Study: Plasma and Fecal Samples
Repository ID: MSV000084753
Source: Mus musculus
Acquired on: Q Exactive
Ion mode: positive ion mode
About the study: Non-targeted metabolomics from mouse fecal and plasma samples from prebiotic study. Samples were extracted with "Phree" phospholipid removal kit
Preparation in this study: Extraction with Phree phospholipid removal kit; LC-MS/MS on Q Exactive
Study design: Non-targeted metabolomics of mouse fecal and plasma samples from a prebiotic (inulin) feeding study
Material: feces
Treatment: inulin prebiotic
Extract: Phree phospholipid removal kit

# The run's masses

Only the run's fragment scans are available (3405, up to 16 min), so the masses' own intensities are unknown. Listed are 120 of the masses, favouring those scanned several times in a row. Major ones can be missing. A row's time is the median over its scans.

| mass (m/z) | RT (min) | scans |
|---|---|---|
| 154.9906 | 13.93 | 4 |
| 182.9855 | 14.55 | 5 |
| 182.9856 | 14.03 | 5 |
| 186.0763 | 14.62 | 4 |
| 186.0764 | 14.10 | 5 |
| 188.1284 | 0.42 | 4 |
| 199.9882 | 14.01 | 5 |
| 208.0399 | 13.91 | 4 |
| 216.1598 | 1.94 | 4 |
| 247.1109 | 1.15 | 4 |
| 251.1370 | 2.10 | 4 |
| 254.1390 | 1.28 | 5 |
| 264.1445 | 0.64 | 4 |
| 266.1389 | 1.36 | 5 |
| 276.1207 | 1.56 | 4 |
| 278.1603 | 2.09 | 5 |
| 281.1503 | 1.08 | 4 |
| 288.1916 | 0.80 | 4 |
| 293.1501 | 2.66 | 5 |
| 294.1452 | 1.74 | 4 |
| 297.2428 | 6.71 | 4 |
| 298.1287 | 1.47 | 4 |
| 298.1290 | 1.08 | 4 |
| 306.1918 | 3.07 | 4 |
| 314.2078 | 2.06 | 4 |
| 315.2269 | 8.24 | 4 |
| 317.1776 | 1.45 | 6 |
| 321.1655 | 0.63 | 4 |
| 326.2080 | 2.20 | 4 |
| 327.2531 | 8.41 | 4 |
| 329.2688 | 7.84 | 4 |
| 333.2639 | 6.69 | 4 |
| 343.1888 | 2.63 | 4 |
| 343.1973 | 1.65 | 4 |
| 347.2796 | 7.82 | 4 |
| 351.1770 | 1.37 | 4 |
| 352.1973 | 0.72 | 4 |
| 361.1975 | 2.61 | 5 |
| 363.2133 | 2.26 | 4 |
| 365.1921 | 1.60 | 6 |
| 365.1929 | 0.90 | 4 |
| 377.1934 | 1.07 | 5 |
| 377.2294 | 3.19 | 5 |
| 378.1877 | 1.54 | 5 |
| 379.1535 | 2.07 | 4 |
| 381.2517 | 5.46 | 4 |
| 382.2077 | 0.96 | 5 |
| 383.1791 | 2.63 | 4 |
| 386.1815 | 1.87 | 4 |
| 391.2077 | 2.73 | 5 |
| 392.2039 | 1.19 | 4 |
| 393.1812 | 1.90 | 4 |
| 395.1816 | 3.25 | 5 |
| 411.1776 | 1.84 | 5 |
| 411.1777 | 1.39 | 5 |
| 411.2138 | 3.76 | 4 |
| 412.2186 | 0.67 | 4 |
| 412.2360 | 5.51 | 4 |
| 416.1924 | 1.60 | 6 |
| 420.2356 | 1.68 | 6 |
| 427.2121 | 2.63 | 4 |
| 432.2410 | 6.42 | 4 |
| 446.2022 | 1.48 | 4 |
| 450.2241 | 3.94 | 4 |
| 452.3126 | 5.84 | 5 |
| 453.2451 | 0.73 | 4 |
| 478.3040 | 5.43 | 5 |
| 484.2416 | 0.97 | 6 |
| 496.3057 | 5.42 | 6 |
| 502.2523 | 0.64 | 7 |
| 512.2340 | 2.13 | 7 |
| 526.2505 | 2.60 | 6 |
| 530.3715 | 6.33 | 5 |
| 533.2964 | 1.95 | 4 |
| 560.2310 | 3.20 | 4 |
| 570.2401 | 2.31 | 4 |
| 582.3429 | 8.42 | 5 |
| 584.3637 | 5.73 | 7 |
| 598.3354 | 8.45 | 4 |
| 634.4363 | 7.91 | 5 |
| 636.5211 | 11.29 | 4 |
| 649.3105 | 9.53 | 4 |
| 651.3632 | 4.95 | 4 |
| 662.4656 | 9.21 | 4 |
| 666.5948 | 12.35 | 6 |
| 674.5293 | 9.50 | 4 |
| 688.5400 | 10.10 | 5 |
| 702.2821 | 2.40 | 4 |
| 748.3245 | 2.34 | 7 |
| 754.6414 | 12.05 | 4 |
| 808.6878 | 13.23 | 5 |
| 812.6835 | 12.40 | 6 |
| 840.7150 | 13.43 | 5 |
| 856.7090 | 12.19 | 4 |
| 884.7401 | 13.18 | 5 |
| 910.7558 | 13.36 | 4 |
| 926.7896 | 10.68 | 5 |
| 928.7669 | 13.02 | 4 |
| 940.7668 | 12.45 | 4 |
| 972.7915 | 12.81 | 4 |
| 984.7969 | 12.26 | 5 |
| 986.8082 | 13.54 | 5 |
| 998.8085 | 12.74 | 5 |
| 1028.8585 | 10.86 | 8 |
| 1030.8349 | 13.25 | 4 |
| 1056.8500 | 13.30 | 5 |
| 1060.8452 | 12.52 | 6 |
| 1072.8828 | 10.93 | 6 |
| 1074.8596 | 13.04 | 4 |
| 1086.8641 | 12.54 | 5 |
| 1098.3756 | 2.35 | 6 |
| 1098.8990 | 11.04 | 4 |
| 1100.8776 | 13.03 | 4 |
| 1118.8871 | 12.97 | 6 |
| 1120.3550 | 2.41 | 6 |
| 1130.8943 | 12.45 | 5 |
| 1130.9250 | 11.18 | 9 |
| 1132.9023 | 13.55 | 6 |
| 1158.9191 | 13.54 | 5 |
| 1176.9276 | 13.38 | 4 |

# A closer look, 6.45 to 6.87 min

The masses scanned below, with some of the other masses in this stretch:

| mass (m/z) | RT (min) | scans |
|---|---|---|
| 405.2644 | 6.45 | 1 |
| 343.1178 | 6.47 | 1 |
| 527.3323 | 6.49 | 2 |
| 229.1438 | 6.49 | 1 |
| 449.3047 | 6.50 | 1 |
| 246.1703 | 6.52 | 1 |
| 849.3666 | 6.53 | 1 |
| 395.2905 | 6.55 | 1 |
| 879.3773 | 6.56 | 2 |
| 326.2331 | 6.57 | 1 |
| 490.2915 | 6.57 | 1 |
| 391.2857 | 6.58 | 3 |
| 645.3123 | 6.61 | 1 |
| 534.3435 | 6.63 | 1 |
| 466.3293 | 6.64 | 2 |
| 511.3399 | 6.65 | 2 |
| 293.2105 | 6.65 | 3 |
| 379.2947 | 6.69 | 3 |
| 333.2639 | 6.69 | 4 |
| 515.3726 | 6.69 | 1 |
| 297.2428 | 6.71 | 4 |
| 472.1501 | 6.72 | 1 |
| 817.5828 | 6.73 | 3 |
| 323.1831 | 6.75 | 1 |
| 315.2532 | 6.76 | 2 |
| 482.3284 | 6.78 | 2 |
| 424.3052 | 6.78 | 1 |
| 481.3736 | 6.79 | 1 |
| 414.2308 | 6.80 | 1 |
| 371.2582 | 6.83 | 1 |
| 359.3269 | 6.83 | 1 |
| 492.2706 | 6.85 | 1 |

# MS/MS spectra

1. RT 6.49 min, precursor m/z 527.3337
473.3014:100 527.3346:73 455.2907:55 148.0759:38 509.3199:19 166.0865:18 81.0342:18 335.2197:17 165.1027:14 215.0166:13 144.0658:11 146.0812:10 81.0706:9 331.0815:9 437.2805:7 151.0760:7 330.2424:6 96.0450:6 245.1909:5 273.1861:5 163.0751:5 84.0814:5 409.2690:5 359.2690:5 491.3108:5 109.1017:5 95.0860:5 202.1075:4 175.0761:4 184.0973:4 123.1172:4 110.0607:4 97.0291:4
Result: Best ion formula, uncertain: C27H47N2O8+.
Fragment ions: 81.0342 C5H5O+ | 81.0706 C6H9+ | 84.0814 C5H10N+ | 95.0860 C7H11+ | 96.0450 C5H6NO+ | 97.0291 C5H5O2+ | 109.1017 C8H13+ | 110.0607 C6H8NO+ | 123.1172 C9H15+ | 144.0658 C6H10NO3+ | 146.0812 C6H12NO3+ | 148.0759 C9H10NO+ | 151.0760 C9H11O2+ | 163.0751 C10H11O2+ | 165.1027 C9H13N2O+ | 166.0865 C9H12NO2+ | 175.0761 C11H11O2+ | 184.0973 C9H14NO3+ | 202.1075 C9H16NO4+ | 245.1909 C17H25O+ | 273.1861 C18H25O2+ | 330.2424 C21H32NO2+ loss of C6H15NO6 | 335.2197 C15H31N2O6+ loss of C12H16O2 | 359.2690 C22H35N2O2+ loss of C5H12O6 | 409.2690 C22H37N2O5+ loss of C5H10O3 | 437.2805 C27H37N2O3+ | 455.2907 C27H39N2O4+ | 473.3014 C27H41N2O5+ loss of 3 H2O | 491.3108 C27H43N2O6+ loss of 2 H2O | 527.3346 precursor

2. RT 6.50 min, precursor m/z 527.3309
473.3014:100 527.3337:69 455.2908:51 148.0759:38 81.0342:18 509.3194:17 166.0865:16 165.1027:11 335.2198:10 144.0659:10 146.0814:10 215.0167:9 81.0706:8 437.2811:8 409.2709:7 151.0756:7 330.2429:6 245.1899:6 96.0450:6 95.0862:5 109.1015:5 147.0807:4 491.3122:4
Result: Best ion formula, uncertain: C27H47N2O8+.
Fragment ions: 81.0342 C5H5O+ | 81.0706 C6H9+ | 95.0862 C7H11+ | 96.0450 C5H6NO+ | 109.1015 C8H13+ | 144.0659 C6H10NO3+ | 146.0814 C6H12NO3+ | 147.0807 C10H11O+ | 148.0759 C9H10NO+ | 151.0756 C9H11O2+ | 165.1027 C9H13N2O+ | 166.0865 C9H12NO2+ | 245.1899 C17H25O+ | 330.2429 C21H32NO2+ loss of C6H15NO6 | 335.2198 C15H31N2O6+ loss of C12H16O2 | 409.2709 C22H37N2O5+ loss of C5H10O3 | 437.2811 C27H37N2O3+ | 455.2908 C27H39N2O4+ | 473.3014 C27H41N2O5+ loss of 3 H2O | 491.3122 C27H43N2O6+ loss of 2 H2O | 527.3337 precursor

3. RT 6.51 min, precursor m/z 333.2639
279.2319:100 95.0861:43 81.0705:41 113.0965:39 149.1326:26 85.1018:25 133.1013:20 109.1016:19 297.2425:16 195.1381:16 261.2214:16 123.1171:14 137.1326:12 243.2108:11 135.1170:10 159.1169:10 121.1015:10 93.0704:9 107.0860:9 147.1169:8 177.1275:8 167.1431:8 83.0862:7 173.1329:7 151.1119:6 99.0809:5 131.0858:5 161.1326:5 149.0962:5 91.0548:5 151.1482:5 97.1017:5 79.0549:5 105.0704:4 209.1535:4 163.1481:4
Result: Likely formula C18H36O5 ([M+H]+, ion C18H37O5+). Likely class: Fatty Acyls.
Ranked candidates for C18H36O5 [M+H]+: CCCCCC(O)C(O)CC(O)CCCCCCCCC(=O)O (in silico): 0.05 | 9,10,13-trihydroxystearic acid, CCCCCC(O)CCC(O)C(O)CCCCCCCC(=O)O: 0.04 | 9,12,13-trihydroxyoctadecanoic acid, CCCCCC(O)C(O)CCC(O)CCCCCCCC(=O)O (in silico): 0.03 | not listed: 0.88
Fragment ions: 79.0549 C6H7+ | 81.0705 C6H9+ | 83.0862 C6H11+ | 85.1018 C6H13+ | 91.0548 C7H7+ | 93.0704 C7H9+ | 95.0861 C7H11+ | 97.1017 C7H13+ | 99.0809 C6H11O+ | 105.0704 C8H9+ | 107.0860 C8H11+ | 109.1016 C8H13+ | 113.0965 C7H13O+ | 121.1015 C9H13+ | 123.1171 C9H15+ | 131.0858 C10H11+ | 133.1013 C10H13+ | 135.1170 C10H15+ | 137.1326 C10H17+ | 147.1169 C11H15+ | 149.0962 C10H13O+ | 149.1326 C11H17+ | 151.1119 C10H15O+ | 151.1482 C11H19+ | 159.1169 C12H15+ | 161.1326 C12H17+ | 163.1481 C12H19+ | 167.1431 C11H19O+ | 173.1329 C13H17+ | 177.1275 C12H17O+ | 243.2108 C18H27+ | 261.2214 C18H29O+ | 279.2319 C18H31O2+ loss of 3 H2O | 297.2425 C18H33O3+ loss of 2 H2O

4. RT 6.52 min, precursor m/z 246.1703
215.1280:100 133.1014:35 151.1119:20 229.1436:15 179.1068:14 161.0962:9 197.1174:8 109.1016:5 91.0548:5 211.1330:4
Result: Composition C12H24NO4+; not identified further.
Fragment ions: 91.0548 C7H7+ | 109.1016 C8H13+ loss of C4H11NO4 | 133.1014 C10H13+ | 151.1119 C10H15O+ | 161.0962 C11H13O+ | 179.1068 C11H15O2+ | 197.1174 C11H17O3+ | 211.1330 C12H19O3+ loss of H2O + NH3 | 215.1280 C11H19O4+ loss of CH5N | 229.1436 C12H21O4+ loss of NH3

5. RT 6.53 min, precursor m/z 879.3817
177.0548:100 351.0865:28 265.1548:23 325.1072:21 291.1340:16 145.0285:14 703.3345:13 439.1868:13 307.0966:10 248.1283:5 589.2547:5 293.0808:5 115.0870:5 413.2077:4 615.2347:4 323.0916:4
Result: Likely formula C48H54N4O12 ([M+H]+, ion C48H55N4O12+).
Fragment ions: 115.0870 C5H11N2O+ | 145.0285 C9H5O2+ | 177.0548 C10H9O3+ | 248.1283 C14H18NO3+ | 265.1548 C14H21N2O3+ | 291.1340 C15H19N2O4+ | 293.0808 C18H13O4+ | 307.0966 C19H15O4+ | 323.0916 C19H15O5+ | 325.1072 C19H17O5+ | 351.0865 C20H15O6+ | 413.2077 C23H29N2O5+ | 439.1868 C24H27N2O6+ | 615.2347 C34H35N2O9+ | 703.3345 C38H47N4O9+ loss of C10H8O3

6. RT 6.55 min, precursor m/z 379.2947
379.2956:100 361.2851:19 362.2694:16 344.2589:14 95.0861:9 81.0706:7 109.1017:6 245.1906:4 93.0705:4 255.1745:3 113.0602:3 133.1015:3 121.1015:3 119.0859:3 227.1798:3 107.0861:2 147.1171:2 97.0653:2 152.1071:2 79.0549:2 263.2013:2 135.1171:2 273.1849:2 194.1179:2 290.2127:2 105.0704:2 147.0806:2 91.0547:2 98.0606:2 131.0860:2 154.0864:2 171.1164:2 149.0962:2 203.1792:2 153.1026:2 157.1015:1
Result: Composition C22H39N2O3+; not identified further. This scan alone may not settle the call.
Fragment ions: 79.0549 C6H7+ | 81.0706 C6H9+ | 91.0547 C7H7+ | 93.0705 C7H9+ | 95.0861 C7H11+ | 97.0653 C6H9O+ | 98.0606 C5H8NO+ | 105.0704 C8H9+ | 107.0861 C8H11+ | 109.1017 C8H13+ | 113.0602 C6H9O2+ | 119.0859 C9H11+ | 121.1015 C9H13+ | 131.0860 C10H11+ | 133.1015 C10H13+ | 135.1171 C10H15+ | 147.0806 C10H11O+ | 147.1171 C11H15+ | 149.0962 C10H13O+ | 152.1071 C9H14NO+ | 153.1026 C8H13N2O+ | 154.0864 C8H12NO2+ | 157.1015 C12H13+ | 171.1164 C13H15+ | 194.1179 C11H16NO2+ loss of C11H23NO | 203.1792 C15H23+ loss of C7H16N2O3 | 245.1906 C17H25O+ loss of C5H14N2O2 | 263.2013 C17H27O2+ loss of C5H12N2O | 290.2127 C18H28NO2+ loss of C4H11NO | 344.2589 C22H34NO2+ loss of H2O + NH3 | 361.2851 C22H37N2O2+ loss of H2O | 362.2694 C22H36NO3+ loss of NH3 | 379.2956 precursor

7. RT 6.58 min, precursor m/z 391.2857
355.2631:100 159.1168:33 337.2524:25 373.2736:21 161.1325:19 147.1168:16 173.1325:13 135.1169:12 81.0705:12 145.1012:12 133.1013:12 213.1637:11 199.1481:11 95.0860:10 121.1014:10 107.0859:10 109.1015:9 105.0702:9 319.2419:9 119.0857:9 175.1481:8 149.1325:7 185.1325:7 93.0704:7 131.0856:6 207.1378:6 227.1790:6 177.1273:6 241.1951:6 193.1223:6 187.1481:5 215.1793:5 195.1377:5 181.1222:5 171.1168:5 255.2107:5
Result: Likely formula C24H38O4 ([M+H]+, ion C24H39O4+). Likely class: Steroids and steroid derivatives.
Ranked candidates for C24H38O4 [M+H]+: CC(CCC(=O)O)C1CCC2C3CC(=O)C4CC(O)CCC4(C)C3CCC12C: 0.09 | 3beta,7beta-Dihydroxychol-5-en-24-oic Acid, CC(CCC(=O)O)C1CCC2C3C(O)C=C4CC(O)CCC4(C)C3CCC12C: 0.05 | not listed: 0.86
Fragment ions: 81.0705 C6H9+ | 93.0704 C7H9+ | 95.0860 C7H11+ | 105.0702 C8H9+ | 107.0859 C8H11+ | 109.1015 C8H13+ | 119.0857 C9H11+ | 121.1014 C9H13+ | 131.0856 C10H11+ | 133.1013 C10H13+ | 135.1169 C10H15+ | 145.1012 C11H13+ | 147.1168 C11H15+ | 149.1325 C11H17+ | 159.1168 C12H15+ | 161.1325 C12H17+ | 171.1168 C13H15+ | 173.1325 C13H17+ | 175.1481 C13H19+ | 177.1273 C12H17O+ | 181.1222 C11H17O2+ | 185.1325 C14H17+ | 187.1481 C14H19+ | 193.1223 C12H17O2+ loss of C12H22O2 | 195.1377 C12H19O2+ loss of C12H20O2 | 199.1481 C15H19+ loss of C9H20O4 | 207.1378 C13H19O2+ loss of C11H20O2 | 213.1637 C16H21+ loss of C8H18O4 | 215.1793 C16H23+ loss of C8H16O4 | 227.1790 C17H23+ loss of C7H16O4 | 241.1951 C18H25+ loss of C6H14O4 | 255.2107 C19H27+ loss of C5H12O4 | 319.2419 C24H31+ | 337.2524 C24H33O+ loss of 3 H2O | 355.2631 C24H35O2+ loss of 2 H2O | 373.2736 C24H37O3+ loss of H2O

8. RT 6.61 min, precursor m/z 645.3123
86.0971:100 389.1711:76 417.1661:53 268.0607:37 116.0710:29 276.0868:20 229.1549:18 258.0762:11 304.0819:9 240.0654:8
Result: Fragments with one fitting formula: 116.0710 C5H10NO2+, 86.0971 C5H12N+. No confident formula. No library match.

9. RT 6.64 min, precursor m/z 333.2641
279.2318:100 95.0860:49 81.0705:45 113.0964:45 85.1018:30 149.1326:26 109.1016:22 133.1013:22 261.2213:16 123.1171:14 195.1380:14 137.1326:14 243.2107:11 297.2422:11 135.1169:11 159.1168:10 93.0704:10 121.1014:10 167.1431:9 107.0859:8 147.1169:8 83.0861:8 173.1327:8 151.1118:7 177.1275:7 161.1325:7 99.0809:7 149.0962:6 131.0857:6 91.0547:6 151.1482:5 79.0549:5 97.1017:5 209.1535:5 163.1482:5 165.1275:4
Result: Likely formula C18H36O5 ([M+H]+, ion C18H37O5+).
Ranked candidates for C18H36O5 [M+H]+: CCCCCC(O)C(O)CC(O)CCCCCCCCC(=O)O (in silico): 0.05 | 9,10,13-trihydroxystearic acid, CCCCCC(O)CCC(O)C(O)CCCCCCCC(=O)O: 0.04 | 9,12,13-trihydroxyoctadecanoic acid, CCCCCC(O)C(O)CCC(O)CCCCCCCC(=O)O (in silico): 0.03 | not listed: 0.88
Fragment ions: 79.0549 C6H7+ | 81.0705 C6H9+ | 83.0861 C6H11+ | 85.1018 C6H13+ | 91.0547 C7H7+ | 93.0704 C7H9+ | 95.0860 C7H11+ | 97.1017 C7H13+ | 99.0809 C6H11O+ | 107.0859 C8H11+ | 109.1016 C8H13+ | 113.0964 C7H13O+ | 121.1014 C9H13+ | 123.1171 C9H15+ | 131.0857 C10H11+ | 133.1013 C10H13+ | 135.1169 C10H15+ | 137.1326 C10H17+ | 147.1169 C11H15+ | 149.0962 C10H13O+ | 149.1326 C11H17+ | 151.1118 C10H15O+ | 151.1482 C11H19+ | 159.1168 C12H15+ | 161.1325 C12H17+ | 163.1482 C12H19+ | 165.1275 C11H17O+ | 167.1431 C11H19O+ | 173.1327 C13H17+ | 177.1275 C12H17O+ | 243.2107 C18H27+ | 261.2213 C18H29O+ | 279.2318 C18H31O2+ loss of 3 H2O | 297.2422 C18H33O3+ loss of 2 H2O

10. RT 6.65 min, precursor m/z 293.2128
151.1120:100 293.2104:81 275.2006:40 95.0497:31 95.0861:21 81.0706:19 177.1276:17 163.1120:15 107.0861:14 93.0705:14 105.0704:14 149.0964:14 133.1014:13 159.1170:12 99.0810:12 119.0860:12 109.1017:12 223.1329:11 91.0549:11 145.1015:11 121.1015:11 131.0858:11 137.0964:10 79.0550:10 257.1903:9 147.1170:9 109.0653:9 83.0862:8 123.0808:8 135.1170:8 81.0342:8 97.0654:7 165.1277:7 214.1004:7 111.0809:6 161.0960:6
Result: Composition C18H29O3+; not identified further.
Fragment ions: 79.0550 C6H7+ | 81.0342 C5H5O+ | 81.0706 C6H9+ | 83.0862 C6H11+ | 91.0549 C7H7+ | 93.0705 C7H9+ | 95.0497 C6H7O+ loss of C12H22O2 | 95.0861 C7H11+ loss of C11H18O3 | 97.0654 C6H9O+ loss of C12H20O2 | 99.0810 C6H11O+ loss of C12H18O2 | 105.0704 C8H9+ loss of C10H20O3 | 107.0861 C8H11+ loss of C10H18O3 | 109.0653 C7H9O+ loss of C11H20O2 | 109.1017 C8H13+ loss of C10H16O3 | 111.0809 C7H11O+ loss of C11H18O2 | 119.0860 C9H11+ loss of C9H18O3 | 121.1015 C9H13+ loss of C9H16O3 | 123.0808 C8H11O+ loss of C10H18O2 | 131.0858 C10H11+ loss of C8H18O3 | 133.1014 C10H13+ loss of C8H16O3 | 135.1170 C10H15+ loss of C8H14O3 | 137.0964 C9H13O+ loss of C9H16O2 | 145.1015 C11H13+ loss of C7H16O3 | 147.1170 C11H15+ loss of C7H14O3 | 149.0964 C10H13O+ loss of C8H16O2 | 151.1120 C10H15O+ loss of C8H14O2 | 159.1170 C12H15+ loss of C6H14O3 | 161.0960 C11H13O+ loss of C7H16O2 | 163.1120 C11H15O+ loss of C7H14O2 | 165.1277 C11H17O+ loss of C7H12O2 | 177.1276 C12H17O+ loss of C6H12O2 | 223.1329 C13H19O3+ loss of C5H10 | 257.1903 C18H25O+ loss of 2 H2O | 275.2006 C18H27O2+ loss of H2O | 293.2104 precursor

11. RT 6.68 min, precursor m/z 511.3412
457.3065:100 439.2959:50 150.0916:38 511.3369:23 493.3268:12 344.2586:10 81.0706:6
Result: Likely formula C27H46N2O7 ([M+H]+, ion C27H47N2O7+). Likely class: Fatty Acyls.
Fragment ions: 81.0706 C6H9+ | 150.0916 C9H12NO+ | 344.2586 C22H34NO2+ loss of C5H13NO5 | 439.2959 C27H39N2O3+ | 457.3065 C27H41N2O4+ loss of 3 H2O | 493.3268 C27H45N2O6+ loss of H2O | 511.3369 precursor

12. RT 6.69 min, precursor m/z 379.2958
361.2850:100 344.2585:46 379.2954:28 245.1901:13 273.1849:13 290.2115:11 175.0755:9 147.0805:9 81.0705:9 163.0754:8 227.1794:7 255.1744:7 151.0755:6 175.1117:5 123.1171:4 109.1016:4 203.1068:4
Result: Likely formula C22H38N2O3 ([M+H]+, ion C22H39N2O3+).
Fragment ions: 81.0705 C6H9+ | 109.1016 C8H13+ | 123.1171 C9H15+ | 147.0805 C10H11O+ | 151.0755 C9H11O2+ | 163.0754 C10H11O2+ | 175.0755 C11H11O2+ | 175.1117 C12H15O+ | 203.1068 C13H15O2+ | 245.1901 C17H25O+ loss of C5H14N2O2 | 290.2115 C18H28NO2+ loss of C4H11NO | 344.2585 C22H34NO2+ loss of H2O + NH3 | 361.2850 C22H37N2O2+ loss of H2O | 379.2954 precursor

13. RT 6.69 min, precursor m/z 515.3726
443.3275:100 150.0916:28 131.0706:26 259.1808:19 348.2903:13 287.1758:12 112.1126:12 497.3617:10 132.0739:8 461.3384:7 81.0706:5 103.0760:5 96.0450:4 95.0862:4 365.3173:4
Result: Losses from the precursor: H2O to 497.3617. Fragments with one fitting formula: 150.0916 C9H12NO+, 131.0706 C6H11O3+, 112.1126 C7H14N+. No confident formula. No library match.

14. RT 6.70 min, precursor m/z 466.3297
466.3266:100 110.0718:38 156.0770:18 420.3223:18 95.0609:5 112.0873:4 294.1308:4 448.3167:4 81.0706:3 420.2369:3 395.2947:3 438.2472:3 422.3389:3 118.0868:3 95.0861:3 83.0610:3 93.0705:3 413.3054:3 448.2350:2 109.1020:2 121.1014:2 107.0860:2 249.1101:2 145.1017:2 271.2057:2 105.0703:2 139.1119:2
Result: Best ion formula, uncertain: C25H44N3O5+.
Ranked candidates for C25H43N3O5 [M+H]+: O=C(O)CCCCCCCCCCCCCCCCCC(=O)NC(Cc1cnc[nH]1)C(=O)O (in silico): 0.10 | not listed: 0.90
Fragment ions: 81.0706 C6H9+ | 83.0610 C4H7N2+ | 93.0705 C7H9+ | 95.0609 C5H7N2+ | 95.0861 C7H11+ | 105.0703 C8H9+ | 107.0860 C8H11+ | 109.1020 C8H13+ | 110.0718 C5H8N3+ | 112.0873 C5H10N3+ | 118.0868 C5H12NO2+ | 121.1014 C9H13+ | 139.1119 C9H15O+ | 145.1017 C11H13+ | 156.0770 C6H10N3O2+ | 271.2057 C19H27O+ loss of C6H17N3O4 | 420.3223 C24H42N3O3+ loss of CH2O2 | 422.3389 C24H44N3O3+ loss of CO2 | 448.3167 C25H42N3O4+ loss of H2O | 466.3266 precursor

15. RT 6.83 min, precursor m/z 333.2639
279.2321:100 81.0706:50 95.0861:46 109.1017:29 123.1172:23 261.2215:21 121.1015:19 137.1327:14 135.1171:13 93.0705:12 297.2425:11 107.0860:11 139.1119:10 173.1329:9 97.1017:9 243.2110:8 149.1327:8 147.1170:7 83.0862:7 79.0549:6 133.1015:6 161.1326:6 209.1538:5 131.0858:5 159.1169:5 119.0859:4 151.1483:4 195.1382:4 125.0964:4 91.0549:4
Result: Likely formula C18H36O5 ([M+H]+, ion C18H37O5+). Likely class: Fatty Acyls.
Fragment ions: 79.0549 C6H7+ | 81.0706 C6H9+ | 83.0862 C6H11+ | 91.0549 C7H7+ | 93.0705 C7H9+ | 95.0861 C7H11+ | 97.1017 C7H13+ | 107.0860 C8H11+ | 109.1017 C8H13+ | 119.0859 C9H11+ | 121.1015 C9H13+ | 123.1172 C9H15+ | 125.0964 C8H13O+ | 131.0858 C10H11+ | 133.1015 C10H13+ | 135.1171 C10H15+ | 137.1327 C10H17+ | 139.1119 C9H15O+ | 147.1170 C11H15+ | 149.1327 C11H17+ | 151.1483 C11H19+ | 159.1169 C12H15+ | 161.1326 C12H17+ | 173.1329 C13H17+ | 243.2110 C18H27+ | 261.2215 C18H29O+ | 279.2321 C18H31O2+ loss of 3 H2O | 297.2425 C18H33O3+ loss of 2 H2O

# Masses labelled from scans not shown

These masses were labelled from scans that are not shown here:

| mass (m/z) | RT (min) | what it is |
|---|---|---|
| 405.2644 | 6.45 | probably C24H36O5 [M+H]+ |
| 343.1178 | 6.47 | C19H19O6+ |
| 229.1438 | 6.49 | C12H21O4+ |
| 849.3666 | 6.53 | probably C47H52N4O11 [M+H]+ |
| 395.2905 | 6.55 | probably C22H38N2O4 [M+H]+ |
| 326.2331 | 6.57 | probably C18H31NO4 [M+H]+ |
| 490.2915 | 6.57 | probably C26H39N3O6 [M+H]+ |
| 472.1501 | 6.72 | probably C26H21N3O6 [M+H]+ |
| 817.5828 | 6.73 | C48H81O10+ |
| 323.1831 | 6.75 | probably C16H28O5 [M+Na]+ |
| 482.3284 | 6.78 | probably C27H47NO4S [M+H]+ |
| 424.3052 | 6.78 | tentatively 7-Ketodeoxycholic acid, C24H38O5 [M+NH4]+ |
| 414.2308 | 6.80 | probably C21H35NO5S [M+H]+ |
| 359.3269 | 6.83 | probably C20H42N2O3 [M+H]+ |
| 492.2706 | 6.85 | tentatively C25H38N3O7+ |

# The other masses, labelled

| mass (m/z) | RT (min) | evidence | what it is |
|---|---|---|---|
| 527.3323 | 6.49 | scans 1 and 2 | tentatively C27H47N2O8+ |
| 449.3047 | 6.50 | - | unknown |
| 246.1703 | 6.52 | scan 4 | C12H24NO4+ |
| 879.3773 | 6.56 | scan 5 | probably C48H54N4O12 [M+H]+ |
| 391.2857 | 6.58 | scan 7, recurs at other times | probably C24H38O4 [M+H]+ (perhaps background, or a peak's tail) |
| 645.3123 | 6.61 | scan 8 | unknown |
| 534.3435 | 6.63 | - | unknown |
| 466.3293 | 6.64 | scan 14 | tentatively C25H44N3O5+ |
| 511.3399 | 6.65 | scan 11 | probably C27H46N2O7 [M+H]+ |
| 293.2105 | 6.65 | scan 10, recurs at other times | C18H29O3+ (perhaps background, or a peak's tail) |
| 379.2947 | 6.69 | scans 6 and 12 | probably C22H38N2O3 [M+H]+ |
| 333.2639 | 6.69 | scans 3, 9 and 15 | probably C18H36O5 [M+H]+ |
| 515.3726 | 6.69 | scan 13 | unknown |
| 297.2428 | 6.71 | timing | probably [M+H-2H2O]+ of the molecule that gives 333.2639 (C18H36O5) |
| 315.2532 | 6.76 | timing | probably [M+H-H2O]+ of the molecule that gives 333.2639 (C18H36O5) |
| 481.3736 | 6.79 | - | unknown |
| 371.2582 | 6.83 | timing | probably [M+H-2H2O]+ of the molecule that gives 424.3052 (tentatively 7-Ketodeoxycholic acid) |

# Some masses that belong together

- At 6.69 min, 3 masses probably come from one molecule, C18H36O5: 333.2639 [M+H]+, 315.2532 [M+H-H2O]+ and 297.2428 [M+H-2H2O]+.
- At 6.78 min, 2 masses probably come from one molecule, tentatively 7-Ketodeoxycholic acid (C24H38O5): 424.3052 [M+NH4]+ and 371.2582 [M+H-2H2O]+.